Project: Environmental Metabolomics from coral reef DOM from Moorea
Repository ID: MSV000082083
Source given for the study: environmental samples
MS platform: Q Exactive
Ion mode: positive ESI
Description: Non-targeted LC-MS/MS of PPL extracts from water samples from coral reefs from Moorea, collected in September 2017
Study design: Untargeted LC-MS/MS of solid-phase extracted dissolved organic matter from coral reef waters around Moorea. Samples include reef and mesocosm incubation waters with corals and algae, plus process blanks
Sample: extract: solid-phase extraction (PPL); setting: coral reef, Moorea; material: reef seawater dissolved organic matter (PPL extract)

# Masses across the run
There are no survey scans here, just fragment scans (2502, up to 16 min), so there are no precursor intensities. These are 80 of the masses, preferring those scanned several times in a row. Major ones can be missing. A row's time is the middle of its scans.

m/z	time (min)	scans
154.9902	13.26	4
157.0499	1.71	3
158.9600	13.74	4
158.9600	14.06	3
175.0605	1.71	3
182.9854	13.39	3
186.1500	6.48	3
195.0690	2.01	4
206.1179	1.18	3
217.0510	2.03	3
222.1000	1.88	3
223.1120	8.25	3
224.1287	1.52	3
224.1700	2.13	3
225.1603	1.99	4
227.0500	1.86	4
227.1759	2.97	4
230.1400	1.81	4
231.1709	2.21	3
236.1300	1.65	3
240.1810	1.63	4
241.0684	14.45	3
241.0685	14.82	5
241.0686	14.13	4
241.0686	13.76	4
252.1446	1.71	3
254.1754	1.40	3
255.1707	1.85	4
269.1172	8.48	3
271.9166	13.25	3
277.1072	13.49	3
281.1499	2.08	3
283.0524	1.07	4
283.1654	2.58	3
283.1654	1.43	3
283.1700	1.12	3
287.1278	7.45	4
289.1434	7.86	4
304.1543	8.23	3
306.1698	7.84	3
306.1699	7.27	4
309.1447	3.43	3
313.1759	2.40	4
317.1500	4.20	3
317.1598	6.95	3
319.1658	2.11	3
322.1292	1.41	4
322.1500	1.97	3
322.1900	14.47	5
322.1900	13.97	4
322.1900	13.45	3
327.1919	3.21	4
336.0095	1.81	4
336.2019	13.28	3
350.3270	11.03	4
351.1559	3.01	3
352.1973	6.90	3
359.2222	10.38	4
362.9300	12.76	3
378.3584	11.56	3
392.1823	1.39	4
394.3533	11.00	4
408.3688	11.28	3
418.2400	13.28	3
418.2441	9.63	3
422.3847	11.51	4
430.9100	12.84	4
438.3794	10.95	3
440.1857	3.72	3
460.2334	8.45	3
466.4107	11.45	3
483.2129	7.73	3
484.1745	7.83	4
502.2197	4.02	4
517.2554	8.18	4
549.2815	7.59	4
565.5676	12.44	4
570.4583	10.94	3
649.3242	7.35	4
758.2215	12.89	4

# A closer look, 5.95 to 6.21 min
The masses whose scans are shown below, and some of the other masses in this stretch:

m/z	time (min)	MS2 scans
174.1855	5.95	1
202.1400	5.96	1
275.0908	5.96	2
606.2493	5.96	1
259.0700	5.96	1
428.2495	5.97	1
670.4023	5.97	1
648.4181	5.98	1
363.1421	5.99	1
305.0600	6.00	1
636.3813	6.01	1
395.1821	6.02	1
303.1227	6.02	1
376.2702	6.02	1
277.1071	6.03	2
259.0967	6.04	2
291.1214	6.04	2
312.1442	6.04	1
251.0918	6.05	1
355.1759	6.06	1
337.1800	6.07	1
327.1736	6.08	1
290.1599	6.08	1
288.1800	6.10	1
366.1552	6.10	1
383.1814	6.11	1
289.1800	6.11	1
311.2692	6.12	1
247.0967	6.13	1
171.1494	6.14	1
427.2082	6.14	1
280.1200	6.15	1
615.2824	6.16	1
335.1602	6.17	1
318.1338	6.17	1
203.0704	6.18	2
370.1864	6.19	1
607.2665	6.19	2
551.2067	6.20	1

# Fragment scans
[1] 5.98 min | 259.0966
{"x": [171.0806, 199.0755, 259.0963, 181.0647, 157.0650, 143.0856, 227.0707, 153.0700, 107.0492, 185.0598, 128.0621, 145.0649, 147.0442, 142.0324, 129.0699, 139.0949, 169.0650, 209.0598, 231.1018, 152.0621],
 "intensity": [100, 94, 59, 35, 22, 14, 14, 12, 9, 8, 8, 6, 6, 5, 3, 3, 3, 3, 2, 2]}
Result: Composition C15H15O4+; not identified further.
Annotated peaks: 259.0963 C15H15O4+ precursor | 227.0707 C14H11O3+ loss of CH4O | 199.0755 C13H11O2+ loss of C2H4O2 | 185.0598 C12H9O2+ loss of C3H6O2 | 181.0647 C13H9O+ loss of C2H6O3 | 171.0806 C12H11O+ loss of C3H4O3 | 157.0650 C11H9O+ loss of C4H6O3 | 153.0700 C12H9+ loss of C3H6O4 | 147.0442 C9H7O2+ loss of C6H8O2 | 145.0649 C10H9O+ loss of C5H6O3 | 143.0856 C11H11+ loss of C4H4O4 | 107.0492 C7H7O+ loss of C8H8O3

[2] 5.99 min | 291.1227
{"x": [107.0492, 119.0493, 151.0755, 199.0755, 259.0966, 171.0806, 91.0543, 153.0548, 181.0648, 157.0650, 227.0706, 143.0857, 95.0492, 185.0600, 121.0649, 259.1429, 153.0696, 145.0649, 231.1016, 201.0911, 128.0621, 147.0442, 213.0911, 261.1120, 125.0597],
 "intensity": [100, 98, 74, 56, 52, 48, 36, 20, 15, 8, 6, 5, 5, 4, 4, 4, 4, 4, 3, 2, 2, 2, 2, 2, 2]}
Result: Likely formula C16H18O5 ([M+H]+, ion C16H19O5+).
Annotated peaks: 259.0966 C15H15O4+ loss of CH4O | 227.0706 C14H11O3+ | 199.0755 C13H11O2+ loss of C3H8O3 | 185.0600 C12H9O2+ loss of C4H10O3 | 181.0648 C13H9O+ | 171.0806 C12H11O+ loss of C4H8O4 | 157.0650 C11H9O+ loss of C5H10O4 | 153.0548 C8H9O3+ loss of C8H10O2 | 151.0755 C9H11O2+ loss of C7H8O3 | 143.0857 C11H11+ loss of C5H8O5 | 119.0493 C8H7O+ loss of C8H12O4 | 107.0492 C7H7O+ loss of C9H12O4 | 95.0492 C6H7O+ loss of C10H12O4 | 91.0543 C7H7+

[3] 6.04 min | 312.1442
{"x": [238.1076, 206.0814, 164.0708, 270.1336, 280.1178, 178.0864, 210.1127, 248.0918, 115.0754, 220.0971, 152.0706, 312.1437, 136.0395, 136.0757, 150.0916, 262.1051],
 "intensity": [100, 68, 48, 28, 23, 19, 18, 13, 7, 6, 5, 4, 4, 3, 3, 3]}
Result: Likely formula C15H21NO6 ([M+H]+, ion C15H22NO6+).
Annotated peaks: 312.1437 C15H22NO6+ precursor | 280.1178 C14H18NO5+ loss of CH4O | 270.1336 C13H20NO5+ loss of C2H2O | 248.0918 C13H14NO4+ | 238.1076 C12H16NO4+ loss of C3H6O2 | 220.0971 C12H14NO3+ loss of C3H8O3 | 210.1127 C11H16NO3+ loss of C4H6O3 | 206.0814 C11H12NO3+ loss of C4H10O3 | 178.0864 C10H12NO2+ loss of C5H10O4 | 164.0708 C9H10NO2+ loss of C6H12O4 | 152.0706 C8H10NO2+ loss of C7H12O4 | 115.0754 C6H11O2+ loss of C9H11NO4

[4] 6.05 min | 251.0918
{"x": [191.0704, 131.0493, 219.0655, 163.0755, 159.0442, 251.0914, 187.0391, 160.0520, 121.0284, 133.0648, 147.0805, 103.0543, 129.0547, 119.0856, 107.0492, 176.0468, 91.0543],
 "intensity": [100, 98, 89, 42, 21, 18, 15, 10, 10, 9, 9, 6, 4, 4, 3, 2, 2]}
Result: Likely formula C13H14O5 ([M+H]+, ion C13H15O5+).
Annotated peaks: 251.0914 C13H15O5+ precursor | 219.0655 C12H11O4+ loss of CH4O | 191.0704 C11H11O3+ loss of C2H4O2 | 187.0391 C11H7O3+ | 163.0755 C10H11O2+ loss of C3H4O3 | 160.0520 C10H8O2+• | 159.0442 C10H7O2+ loss of C3H8O3 | 147.0805 C10H11O+ loss of C3H4O4 | 133.0648 C9H9O+ loss of C4H6O4 | 131.0493 C9H7O+ loss of C4H8O4 | 121.0284 C7H5O2+ loss of C6H10O3 | 103.0543 C8H7+ loss of C5H8O5

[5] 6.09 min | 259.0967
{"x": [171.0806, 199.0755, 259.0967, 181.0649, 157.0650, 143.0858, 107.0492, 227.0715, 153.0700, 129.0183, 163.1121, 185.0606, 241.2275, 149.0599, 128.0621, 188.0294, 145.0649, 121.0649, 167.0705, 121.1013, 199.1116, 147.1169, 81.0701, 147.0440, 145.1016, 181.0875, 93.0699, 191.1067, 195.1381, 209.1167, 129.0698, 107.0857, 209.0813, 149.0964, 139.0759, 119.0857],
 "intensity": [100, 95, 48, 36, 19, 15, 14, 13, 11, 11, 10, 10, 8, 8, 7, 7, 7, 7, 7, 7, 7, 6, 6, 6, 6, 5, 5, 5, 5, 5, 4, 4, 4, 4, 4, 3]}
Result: Composition C15H15O4+; not identified further.
Annotated peaks: 259.0967 C15H15O4+ precursor | 227.0715 C14H11O3+ loss of CH4O | 209.0813 C11H13O4+ loss of C4H2 | 199.0755 C13H11O2+ loss of C2H4O2 | 185.0606 C12H9O2+ loss of C3H6O2 | 181.0649 C13H9O+ loss of C2H6O3 | 171.0806 C12H11O+ loss of C3H4O3 | 167.0705 C9H11O3+ loss of C6H4O | 157.0650 C11H9O+ loss of C4H6O3 | 153.0700 C12H9+ loss of C3H6O4 | 149.0599 C9H9O2+ loss of C6H6O2 | 147.0440 C9H7O2+ loss of C6H8O2 | 145.1016 C11H13+ loss of C4H2O4 | 145.0649 C10H9O+ loss of C5H6O3 | 143.0858 C11H11+ loss of C4H4O4 | 129.0698 C10H9+ loss of C5H6O4 | 129.0183 C5H5O4+ loss of C10H10 | 121.0649 C8H9O+ loss of C7H6O3 | 107.0857 C8H11+ loss of C7H4O4 | 107.0492 C7H7O+ loss of C8H8O3 | 93.0699 C7H9+ loss of C8H6O4 | 81.0701 C6H9+ loss of C9H6O4

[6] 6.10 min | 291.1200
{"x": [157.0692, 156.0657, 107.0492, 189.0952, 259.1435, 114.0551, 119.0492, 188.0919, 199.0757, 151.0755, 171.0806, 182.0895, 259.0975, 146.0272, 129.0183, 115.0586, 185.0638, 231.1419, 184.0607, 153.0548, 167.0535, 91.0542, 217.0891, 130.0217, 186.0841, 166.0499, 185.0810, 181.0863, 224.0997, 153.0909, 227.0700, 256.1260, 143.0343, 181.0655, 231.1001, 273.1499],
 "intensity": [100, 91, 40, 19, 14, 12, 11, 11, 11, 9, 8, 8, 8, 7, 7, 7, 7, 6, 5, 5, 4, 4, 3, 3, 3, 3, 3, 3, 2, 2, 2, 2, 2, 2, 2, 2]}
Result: Low-mass fragments fit 156.0657 C7H10NO3+, 151.0755 C9H11O2+, 129.0183 C5H5O4+, 114.0551 C5H8NO2+, 107.0492 C7H7O+. No confident formula. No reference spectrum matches.

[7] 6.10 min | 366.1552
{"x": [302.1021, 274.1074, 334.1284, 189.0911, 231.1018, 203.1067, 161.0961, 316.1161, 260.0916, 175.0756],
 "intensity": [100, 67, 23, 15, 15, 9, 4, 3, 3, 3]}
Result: Composition C18H24NO7+; not identified further.
Annotated peaks: 334.1284 C17H20NO6+ loss of CH4O | 302.1021 C16H16NO5+ | 274.1074 C15H16NO4+ loss of C3H8O3 | 231.1018 C14H15O3+ loss of C4H9NO4 | 203.1067 C13H15O2+ loss of C5H9NO5 | 189.0911 C12H13O2+ loss of C6H11NO5 | 161.0961 C11H13O+

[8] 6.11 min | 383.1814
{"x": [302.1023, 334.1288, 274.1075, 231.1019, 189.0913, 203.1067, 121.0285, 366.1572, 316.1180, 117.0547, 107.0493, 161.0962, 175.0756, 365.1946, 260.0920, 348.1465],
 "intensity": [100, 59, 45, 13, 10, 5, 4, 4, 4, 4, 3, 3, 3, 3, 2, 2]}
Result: Likely formula C18H23NO7 ([M+NH4]+, ion C18H27N2O7+).
Annotated peaks: 334.1288 C17H20NO6+ | 302.1023 C16H16NO5+ | 274.1075 C15H16NO4+ | 231.1019 C14H15O3+ loss of C4H12N2O4 | 203.1067 C13H15O2+ loss of C5H12N2O5 | 189.0913 C12H13O2+ loss of C6H14N2O5

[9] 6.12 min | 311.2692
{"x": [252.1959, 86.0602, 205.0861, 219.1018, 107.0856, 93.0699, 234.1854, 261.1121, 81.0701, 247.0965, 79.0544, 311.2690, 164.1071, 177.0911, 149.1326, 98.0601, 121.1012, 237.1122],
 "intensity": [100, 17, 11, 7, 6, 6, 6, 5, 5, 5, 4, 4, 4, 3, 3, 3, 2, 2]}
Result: Composition C18H35N2O2+; not identified further.
Annotated peaks: 311.2690 C18H35N2O2+ precursor | 252.1959 C15H26NO2+ loss of C3H9N | 234.1854 C15H24NO+ | 107.0856 C8H11+ | 93.0699 C7H9+ | 86.0602 C4H8NO+ | 81.0701 C6H9+ | 79.0544 C6H7+

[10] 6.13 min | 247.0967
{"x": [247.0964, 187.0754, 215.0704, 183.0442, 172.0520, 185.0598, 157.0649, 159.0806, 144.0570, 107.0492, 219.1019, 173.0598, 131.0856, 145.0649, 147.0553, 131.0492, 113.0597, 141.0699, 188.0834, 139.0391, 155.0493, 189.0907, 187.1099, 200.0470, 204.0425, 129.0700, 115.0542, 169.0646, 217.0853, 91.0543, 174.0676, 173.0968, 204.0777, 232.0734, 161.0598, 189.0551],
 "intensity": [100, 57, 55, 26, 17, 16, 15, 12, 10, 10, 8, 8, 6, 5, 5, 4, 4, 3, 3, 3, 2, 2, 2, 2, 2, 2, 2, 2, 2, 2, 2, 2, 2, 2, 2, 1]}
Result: Composition C14H15O4+; not identified further.
Annotated peaks: 247.0964 C14H15O4+ precursor | 219.1019 C13H15O3+ loss of CO | 215.0704 C13H11O3+ loss of CH4O | 187.0754 C12H11O2+ loss of C2H4O2 | 185.0598 C12H9O2+ loss of C2H6O2 | 183.0442 C12H7O2+ | 173.0598 C11H9O2+ loss of C3H6O2 | 172.0520 C11H8O2+• | 159.0806 C11H11O+ loss of C3H4O3 | 157.0649 C11H9O+ loss of C3H6O3 | 155.0493 C11H7O+ loss of C3H8O3 | 145.0649 C10H9O+ loss of C4H6O3 | 144.0570 C10H8O+• | 141.0699 C11H9+ loss of C3H6O4 | 139.0391 C7H7O3+ loss of C7H8O | 131.0856 C10H11+ loss of C4H4O4 | 131.0492 C9H7O+ loss of C5H8O3 | 113.0597 C6H9O2+ loss of C8H6O2 | 107.0492 C7H7O+ loss of C7H8O3

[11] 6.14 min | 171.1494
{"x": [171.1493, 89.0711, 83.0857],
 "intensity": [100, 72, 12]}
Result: Likely formula C9H18N2O ([M+H]+, ion C9H19N2O+).
Possible structures for C9H18N2O [M+H]+ (probability): 3-Cyclohexyl-1,1-dimethylurea, CN(C)C(=O)NC1CCCCC1: 14% | 1-Cyclohexyl-3-ethylurea, CCNC(=O)NC1CCCCC1: 5% | something else: 81%
Annotated peaks: 171.1493 C9H19N2O+ precursor | 89.0711 C3H9N2O+ loss of C6H10 | 83.0857 C6H11+ loss of C3H8N2O

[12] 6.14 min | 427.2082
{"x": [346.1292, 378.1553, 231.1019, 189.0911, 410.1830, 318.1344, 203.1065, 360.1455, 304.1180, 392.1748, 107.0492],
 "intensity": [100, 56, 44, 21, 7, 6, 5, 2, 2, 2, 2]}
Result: Tentative composition C20H31N2O8+. Another ion of the same compound would help confirm this.
Annotated peaks: 378.1553 C19H24NO7+ | 346.1292 C18H20NO6+ | 318.1344 C17H20NO5+ | 231.1019 C14H15O3+ loss of C6H16N2O5 | 203.1065 C13H15O2+ | 189.0911 C12H13O2+

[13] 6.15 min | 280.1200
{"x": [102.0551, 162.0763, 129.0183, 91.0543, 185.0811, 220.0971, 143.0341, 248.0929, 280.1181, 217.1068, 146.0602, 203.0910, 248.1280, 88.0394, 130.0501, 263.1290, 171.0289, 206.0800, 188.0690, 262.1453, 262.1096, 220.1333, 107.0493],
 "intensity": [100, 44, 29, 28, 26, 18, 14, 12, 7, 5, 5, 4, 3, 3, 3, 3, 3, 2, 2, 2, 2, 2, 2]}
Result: Neutral losses: CH4O to 248.0929. Low-mass fragments fit 162.0763 C6H12NO4+, 143.0341 C6H7O4+, 129.0183 C5H5O4+, 102.0551 C4H8NO2+, 91.0543 C7H7+. Possible markers: 91.0543 (benzyl or tropylium). No confident formula. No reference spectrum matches.

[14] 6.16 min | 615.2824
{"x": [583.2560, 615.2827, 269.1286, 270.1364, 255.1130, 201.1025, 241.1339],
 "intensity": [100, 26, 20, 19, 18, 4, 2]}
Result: Likely formula C34H38N4O7 ([M+H]+, ion C34H39N4O7+). Likely class: Tetrapyrroles and derivatives.
Annotated peaks: 615.2827 C34H39N4O7+ precursor | 583.2560 C33H35N4O6+ loss of CH4O | 270.1364 C16H18N2O2+• | 269.1286 C16H17N2O2+ | 255.1130 C15H15N2O2+

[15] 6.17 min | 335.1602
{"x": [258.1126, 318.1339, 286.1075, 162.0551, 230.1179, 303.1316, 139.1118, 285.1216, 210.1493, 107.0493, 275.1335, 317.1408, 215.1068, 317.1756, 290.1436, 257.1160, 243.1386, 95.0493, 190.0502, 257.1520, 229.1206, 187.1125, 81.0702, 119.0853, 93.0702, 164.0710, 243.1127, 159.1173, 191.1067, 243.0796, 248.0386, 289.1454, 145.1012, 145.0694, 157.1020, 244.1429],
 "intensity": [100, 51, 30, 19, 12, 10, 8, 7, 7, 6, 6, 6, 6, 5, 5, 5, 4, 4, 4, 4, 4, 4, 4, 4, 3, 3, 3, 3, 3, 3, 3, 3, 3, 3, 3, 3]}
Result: Composition C17H23N2O5+; not identified further.
Annotated peaks: 318.1339 C17H20NO5+ loss of NH3 | 286.1075 C16H16NO4+ | 258.1126 C15H16NO3+ loss of C2H7NO2 | 243.1386 C16H19O2+ loss of CH4N2O3 | 230.1179 C14H16NO2+ loss of C3H7NO3 | 215.1068 C14H15O2+ loss of C3H8N2O3 | 210.1493 C12H20NO2+ loss of C5H3NO3 | 190.0502 C10H8NO3+ loss of C7H15NO2 | 162.0551 C9H8NO2+ loss of C8H15NO3 | 139.1118 C9H15O+ loss of C8H8N2O4 | 107.0493 C7H7O+ | 95.0493 C6H7O+

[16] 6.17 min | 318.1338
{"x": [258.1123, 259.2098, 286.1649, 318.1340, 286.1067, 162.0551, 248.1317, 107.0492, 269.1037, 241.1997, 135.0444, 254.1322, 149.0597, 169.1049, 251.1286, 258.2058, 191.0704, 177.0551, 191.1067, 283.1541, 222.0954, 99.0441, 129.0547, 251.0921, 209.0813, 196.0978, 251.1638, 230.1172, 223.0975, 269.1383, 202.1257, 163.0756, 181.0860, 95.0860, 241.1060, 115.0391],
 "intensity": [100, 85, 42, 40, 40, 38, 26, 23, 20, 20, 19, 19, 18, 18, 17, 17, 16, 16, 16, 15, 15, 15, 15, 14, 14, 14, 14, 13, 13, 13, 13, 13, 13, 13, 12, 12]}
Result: Tentative composition C17H20NO5+.
Annotated peaks: 318.1340 C17H20NO5+ precursor | 286.1067 C16H16NO4+ loss of CH4O | 258.1123 C15H16NO3+ loss of C2H4O2 | 251.1286 C14H19O4+ loss of C3HNO | 251.0921 C13H15O5+ loss of C4H5N | 230.1172 C14H16NO2+ loss of C3H4O3 | 223.0975 C12H15O4+ loss of C5H5NO | 209.0813 C11H13O4+ loss of C6H7NO | 196.0978 C10H14NO3+ loss of C7H6O2 | 191.1067 C12H15O2+ loss of C5H5NO3 | 191.0704 C11H11O3+ loss of C6H9NO2 | 181.0860 C10H13O3+ loss of C7H7NO2 | 177.0551 C10H9O3+ loss of C7H11NO2 | 163.0756 C10H11O2+ loss of C7H9NO3 | 162.0551 C9H8NO2+ loss of C8H12O3 | 149.0597 C9H9O2+ loss of C8H11NO3 | 135.0444 C8H7O2+ loss of C9H13NO3 | 129.0547 C6H9O3+ loss of C11H11NO2 | 115.0391 C5H7O3+ | 107.0492 C7H7O+ | 99.0441 C5H7O2+ | 95.0860 C7H11+

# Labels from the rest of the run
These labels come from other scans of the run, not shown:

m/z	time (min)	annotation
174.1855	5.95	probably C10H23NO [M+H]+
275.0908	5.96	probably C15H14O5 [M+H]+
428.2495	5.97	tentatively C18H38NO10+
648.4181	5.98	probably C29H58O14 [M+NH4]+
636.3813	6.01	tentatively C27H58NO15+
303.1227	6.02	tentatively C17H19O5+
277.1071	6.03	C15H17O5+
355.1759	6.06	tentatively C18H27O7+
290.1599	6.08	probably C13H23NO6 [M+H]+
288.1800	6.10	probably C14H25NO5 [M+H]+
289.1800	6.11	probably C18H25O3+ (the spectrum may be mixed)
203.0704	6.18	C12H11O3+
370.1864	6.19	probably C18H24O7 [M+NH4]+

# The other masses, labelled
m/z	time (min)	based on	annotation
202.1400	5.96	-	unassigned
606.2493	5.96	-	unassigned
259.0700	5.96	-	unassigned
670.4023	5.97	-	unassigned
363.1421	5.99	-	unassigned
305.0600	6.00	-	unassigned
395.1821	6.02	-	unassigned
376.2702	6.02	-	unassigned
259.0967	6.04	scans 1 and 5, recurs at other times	C15H15O4+ (perhaps background, or a peak's tail)
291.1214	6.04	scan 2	probably C16H18O5 [M+H]+
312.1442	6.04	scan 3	probably C15H21NO6 [M+H]+
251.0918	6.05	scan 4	probably C13H14O5 [M+H]+
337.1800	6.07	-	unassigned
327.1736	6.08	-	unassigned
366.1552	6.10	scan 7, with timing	probably [M+H]+ of the molecule that gives 383.1814 (C18H23NO7)
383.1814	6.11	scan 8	probably C18H23NO7 [M+NH4]+
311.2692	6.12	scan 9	C18H35N2O2+
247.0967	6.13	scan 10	C14H15O4+
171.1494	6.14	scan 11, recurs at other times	probably C9H18N2O [M+H]+ (perhaps background, or a peak's tail)
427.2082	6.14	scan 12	tentatively C20H31N2O8+
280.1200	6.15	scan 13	unassigned
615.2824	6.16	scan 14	probably C34H38N4O7 [M+H]+
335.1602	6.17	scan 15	C17H23N2O5+
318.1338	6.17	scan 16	tentatively C17H20NO5+
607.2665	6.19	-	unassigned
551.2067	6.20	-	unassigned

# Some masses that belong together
- At 6.11 min, 2 masses probably come from one molecule, C18H23NO7: 383.1814 [M+NH4]+ and 366.1552 [M+H]+.